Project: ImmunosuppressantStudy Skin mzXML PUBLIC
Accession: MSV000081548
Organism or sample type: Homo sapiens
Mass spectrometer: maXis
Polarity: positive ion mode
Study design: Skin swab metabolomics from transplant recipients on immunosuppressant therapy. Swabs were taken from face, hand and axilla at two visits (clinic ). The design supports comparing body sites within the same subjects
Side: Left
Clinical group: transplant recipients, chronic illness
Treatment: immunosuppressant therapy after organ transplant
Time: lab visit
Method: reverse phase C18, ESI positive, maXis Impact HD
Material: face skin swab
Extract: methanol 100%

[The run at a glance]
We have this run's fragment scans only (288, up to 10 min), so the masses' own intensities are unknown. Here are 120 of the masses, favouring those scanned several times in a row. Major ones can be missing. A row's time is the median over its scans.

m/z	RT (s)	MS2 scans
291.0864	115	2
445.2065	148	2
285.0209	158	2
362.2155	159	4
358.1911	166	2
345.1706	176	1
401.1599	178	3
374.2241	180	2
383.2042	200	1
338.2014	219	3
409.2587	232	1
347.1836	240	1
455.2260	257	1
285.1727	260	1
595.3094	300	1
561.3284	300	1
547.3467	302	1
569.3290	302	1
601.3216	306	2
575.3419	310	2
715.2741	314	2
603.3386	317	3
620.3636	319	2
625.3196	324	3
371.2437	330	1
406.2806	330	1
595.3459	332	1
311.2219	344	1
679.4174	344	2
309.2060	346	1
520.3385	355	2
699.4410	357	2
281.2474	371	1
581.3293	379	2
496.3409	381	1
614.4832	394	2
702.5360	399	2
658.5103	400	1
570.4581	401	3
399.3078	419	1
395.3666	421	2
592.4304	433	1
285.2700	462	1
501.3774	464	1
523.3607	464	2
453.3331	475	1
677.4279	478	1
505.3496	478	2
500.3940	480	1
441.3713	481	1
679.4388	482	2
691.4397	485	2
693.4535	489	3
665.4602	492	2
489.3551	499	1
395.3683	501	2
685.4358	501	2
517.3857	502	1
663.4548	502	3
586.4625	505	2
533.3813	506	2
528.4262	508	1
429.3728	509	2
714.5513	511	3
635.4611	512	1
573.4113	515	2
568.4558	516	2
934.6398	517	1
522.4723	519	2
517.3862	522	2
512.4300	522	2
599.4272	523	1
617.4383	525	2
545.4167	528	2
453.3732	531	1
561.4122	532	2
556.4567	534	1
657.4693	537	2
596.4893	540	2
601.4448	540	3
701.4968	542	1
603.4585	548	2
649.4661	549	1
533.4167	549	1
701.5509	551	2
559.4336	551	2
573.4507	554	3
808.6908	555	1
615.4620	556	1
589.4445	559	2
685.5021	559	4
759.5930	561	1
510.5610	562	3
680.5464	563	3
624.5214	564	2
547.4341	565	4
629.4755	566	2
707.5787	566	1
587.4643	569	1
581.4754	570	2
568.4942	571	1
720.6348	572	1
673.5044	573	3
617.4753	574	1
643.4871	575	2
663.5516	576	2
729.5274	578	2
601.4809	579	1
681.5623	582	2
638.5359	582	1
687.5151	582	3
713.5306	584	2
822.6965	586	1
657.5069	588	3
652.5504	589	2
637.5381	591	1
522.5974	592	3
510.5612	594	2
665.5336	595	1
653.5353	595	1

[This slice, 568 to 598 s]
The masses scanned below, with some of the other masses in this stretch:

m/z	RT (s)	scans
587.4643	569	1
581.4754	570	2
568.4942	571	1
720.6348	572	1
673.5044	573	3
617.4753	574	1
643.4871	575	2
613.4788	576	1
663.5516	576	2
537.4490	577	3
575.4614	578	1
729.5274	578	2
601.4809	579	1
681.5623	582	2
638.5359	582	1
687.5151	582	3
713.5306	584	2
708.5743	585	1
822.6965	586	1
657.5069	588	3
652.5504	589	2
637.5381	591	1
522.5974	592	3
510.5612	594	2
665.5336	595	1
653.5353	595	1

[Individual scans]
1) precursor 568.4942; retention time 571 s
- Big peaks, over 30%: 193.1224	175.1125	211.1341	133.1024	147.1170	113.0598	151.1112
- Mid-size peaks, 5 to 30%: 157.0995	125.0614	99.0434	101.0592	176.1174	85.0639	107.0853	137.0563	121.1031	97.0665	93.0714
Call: Fragments with one fitting formula: 147.1170 C11H15+, 107.0853 C8H11+. No confident formula. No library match.

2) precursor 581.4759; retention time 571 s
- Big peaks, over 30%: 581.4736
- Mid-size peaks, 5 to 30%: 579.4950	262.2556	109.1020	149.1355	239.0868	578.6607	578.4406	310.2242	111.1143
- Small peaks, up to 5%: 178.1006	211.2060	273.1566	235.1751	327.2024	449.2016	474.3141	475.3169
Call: Fragments with one fitting formula: 109.1020 C8H13+. No confident formula. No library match.

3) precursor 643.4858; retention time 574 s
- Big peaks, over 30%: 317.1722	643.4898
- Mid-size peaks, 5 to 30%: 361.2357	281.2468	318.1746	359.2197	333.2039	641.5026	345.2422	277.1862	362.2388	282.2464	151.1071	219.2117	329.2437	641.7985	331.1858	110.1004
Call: Fragments with one fitting formula: 151.1071 C5H15N2O3+. No confident formula. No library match.

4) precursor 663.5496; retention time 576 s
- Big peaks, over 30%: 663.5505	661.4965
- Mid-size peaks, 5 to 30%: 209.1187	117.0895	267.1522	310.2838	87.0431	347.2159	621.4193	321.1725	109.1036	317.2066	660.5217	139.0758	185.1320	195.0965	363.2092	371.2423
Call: Fragments with one fitting formula: 87.0431 C4H7O2+. No confident formula. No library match.

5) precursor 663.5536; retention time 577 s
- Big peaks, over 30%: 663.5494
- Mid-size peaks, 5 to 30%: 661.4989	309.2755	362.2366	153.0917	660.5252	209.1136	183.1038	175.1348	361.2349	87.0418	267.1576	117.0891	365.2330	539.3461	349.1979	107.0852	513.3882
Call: Fragments with one fitting formula: 107.0852 C8H11+. No confident formula. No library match.

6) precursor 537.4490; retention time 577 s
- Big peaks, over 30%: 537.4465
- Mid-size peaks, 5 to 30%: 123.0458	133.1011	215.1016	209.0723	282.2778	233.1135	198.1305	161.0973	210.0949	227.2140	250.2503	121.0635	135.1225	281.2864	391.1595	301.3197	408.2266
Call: Fragments with one fitting formula: 133.1011 C10H13+. No confident formula. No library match.

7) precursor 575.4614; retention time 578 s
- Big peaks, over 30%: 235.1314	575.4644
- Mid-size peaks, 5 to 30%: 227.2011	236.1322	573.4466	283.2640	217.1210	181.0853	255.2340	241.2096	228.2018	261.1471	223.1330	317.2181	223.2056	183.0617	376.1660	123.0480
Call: Tentative formulas, best first: C31H63N2O7+ 0.09. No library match.

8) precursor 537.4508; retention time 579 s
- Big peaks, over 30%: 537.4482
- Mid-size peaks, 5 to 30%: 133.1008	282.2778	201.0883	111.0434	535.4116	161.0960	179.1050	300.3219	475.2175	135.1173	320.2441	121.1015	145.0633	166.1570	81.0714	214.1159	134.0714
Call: Fragments with one fitting formula: 135.1173 C10H15+, 133.1008 C10H13+, 121.1015 C9H13+. No confident formula. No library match.

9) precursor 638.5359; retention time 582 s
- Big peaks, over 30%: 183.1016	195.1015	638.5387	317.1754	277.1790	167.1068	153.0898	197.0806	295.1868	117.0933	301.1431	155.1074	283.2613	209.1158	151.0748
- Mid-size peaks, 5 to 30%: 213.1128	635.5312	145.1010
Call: Ion formula probably C38H72NO6+. A better scan would help confirm this.

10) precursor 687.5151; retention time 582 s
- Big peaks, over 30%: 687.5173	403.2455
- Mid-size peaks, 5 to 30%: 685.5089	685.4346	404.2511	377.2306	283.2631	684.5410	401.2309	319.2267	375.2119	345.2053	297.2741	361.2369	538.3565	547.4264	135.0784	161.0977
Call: Ion formula probably C42H71O7+. A better scan would help confirm this.

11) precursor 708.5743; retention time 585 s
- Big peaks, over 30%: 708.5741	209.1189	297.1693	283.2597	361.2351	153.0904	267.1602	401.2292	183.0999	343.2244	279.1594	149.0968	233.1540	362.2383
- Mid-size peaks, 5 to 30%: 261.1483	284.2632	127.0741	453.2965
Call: Fragments with one fitting formula: 149.0968 C10H13O+. No confident formula. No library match.

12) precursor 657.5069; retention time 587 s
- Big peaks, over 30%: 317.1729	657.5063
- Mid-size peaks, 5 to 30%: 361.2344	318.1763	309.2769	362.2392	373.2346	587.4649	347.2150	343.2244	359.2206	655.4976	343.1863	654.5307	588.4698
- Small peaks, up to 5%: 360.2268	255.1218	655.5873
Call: Ion formula probably C39H70NaO6+. This spectrum alone may not be enough to confirm it.
Peaks: 343.1863 = C19H28NaO4+ | 343.2244 = C20H32NaO3+ | 361.2344 = C20H34NaO4+ | 373.2346 = C21H34NaO4+ | 657.5063 = precursor

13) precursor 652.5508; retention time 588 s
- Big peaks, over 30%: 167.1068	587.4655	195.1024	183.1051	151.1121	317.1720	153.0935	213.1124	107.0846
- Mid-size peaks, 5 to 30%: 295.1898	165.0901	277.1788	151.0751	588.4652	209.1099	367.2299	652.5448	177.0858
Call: Ion formula probably C39H74NO6+.
Peaks: 107.0846 = C8H11+ | 151.0751 = C9H11O2+ | 151.1121 = C10H15O+ | 165.0901 = C10H13O2+ | 167.1068 = C10H15O2+ | 183.1051 = C13H13N+• | 195.1024 = C11H15O3+ | 213.1124 = C11H17O4+ | 277.1788 = C17H25O3+ | 295.1898 = C17H27O4+ | 652.5448 = precursor

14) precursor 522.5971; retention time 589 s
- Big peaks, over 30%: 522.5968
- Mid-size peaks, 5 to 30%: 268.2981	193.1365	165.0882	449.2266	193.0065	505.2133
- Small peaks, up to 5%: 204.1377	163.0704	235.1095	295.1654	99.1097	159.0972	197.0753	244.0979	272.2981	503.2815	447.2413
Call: Ion formula probably C36H76N+.

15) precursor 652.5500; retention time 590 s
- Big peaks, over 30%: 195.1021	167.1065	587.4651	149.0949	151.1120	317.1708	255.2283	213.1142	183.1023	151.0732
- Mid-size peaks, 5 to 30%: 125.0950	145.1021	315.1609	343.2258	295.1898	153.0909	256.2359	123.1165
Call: Fragments with one fitting formula: 145.1021 C11H13+, 123.1165 C9H15+. No confident formula. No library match.

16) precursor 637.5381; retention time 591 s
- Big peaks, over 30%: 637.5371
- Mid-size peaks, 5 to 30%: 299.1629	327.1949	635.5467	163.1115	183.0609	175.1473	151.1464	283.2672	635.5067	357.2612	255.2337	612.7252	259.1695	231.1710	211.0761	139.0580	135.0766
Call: Ion formula probably C39H73O6+. A better scan would help confirm this.

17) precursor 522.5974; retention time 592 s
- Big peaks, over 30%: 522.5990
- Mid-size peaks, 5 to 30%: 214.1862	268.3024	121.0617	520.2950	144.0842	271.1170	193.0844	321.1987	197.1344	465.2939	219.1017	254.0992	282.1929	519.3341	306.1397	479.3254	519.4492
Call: Ion formula probably C36H76N+. A better scan would help confirm this.

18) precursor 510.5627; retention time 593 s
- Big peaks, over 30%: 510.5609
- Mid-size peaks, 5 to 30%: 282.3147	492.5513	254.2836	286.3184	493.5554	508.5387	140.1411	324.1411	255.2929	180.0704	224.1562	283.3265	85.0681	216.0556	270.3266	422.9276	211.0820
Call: Ion formula probably C34H72NO+. A better scan would help confirm this.

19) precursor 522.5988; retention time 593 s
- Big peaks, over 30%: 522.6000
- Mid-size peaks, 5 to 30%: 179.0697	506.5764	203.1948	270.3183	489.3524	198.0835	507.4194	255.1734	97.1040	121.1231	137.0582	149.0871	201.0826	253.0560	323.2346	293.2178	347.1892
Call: Ion formula probably C36H76N+. A better scan would help confirm this.

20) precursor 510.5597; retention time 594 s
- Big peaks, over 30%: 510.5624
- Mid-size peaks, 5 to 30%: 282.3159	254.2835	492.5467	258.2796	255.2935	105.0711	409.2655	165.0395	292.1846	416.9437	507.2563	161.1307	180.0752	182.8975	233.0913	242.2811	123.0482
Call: Ion formula probably C34H72NO+.

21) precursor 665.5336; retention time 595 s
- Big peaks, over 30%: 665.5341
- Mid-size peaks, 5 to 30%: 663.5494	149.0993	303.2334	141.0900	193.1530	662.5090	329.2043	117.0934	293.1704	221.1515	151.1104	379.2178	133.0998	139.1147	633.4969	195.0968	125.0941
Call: No confident formula. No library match.

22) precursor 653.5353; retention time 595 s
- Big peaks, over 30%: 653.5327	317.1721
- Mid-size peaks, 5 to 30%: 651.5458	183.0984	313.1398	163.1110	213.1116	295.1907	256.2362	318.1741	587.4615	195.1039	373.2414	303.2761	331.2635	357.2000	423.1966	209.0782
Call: No confident formula. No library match.

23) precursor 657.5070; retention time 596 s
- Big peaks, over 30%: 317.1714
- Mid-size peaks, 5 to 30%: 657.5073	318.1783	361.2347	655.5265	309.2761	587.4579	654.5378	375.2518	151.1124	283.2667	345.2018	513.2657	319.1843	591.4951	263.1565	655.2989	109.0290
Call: Fragments with one fitting formula: 151.1124 C10H15O+, 109.0290 C6H5O2+. No confident formula. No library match.

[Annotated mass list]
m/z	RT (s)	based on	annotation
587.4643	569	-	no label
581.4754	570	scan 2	no label
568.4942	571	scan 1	no label
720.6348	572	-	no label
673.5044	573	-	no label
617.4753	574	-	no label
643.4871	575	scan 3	no label
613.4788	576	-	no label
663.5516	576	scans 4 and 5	no label
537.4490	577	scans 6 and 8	no label
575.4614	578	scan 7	no label
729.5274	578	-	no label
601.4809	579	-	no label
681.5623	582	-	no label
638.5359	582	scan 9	tentatively C38H72NO6+
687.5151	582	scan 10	tentatively C42H71O7+
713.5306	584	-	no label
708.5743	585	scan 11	no label
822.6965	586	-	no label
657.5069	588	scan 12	tentatively C39H70NaO6+
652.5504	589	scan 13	tentatively C39H74NO6+
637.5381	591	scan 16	tentatively C39H73O6+
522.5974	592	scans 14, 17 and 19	tentatively C36H76N+
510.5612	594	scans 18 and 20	tentatively C34H72NO+
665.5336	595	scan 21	no label
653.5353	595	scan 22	no label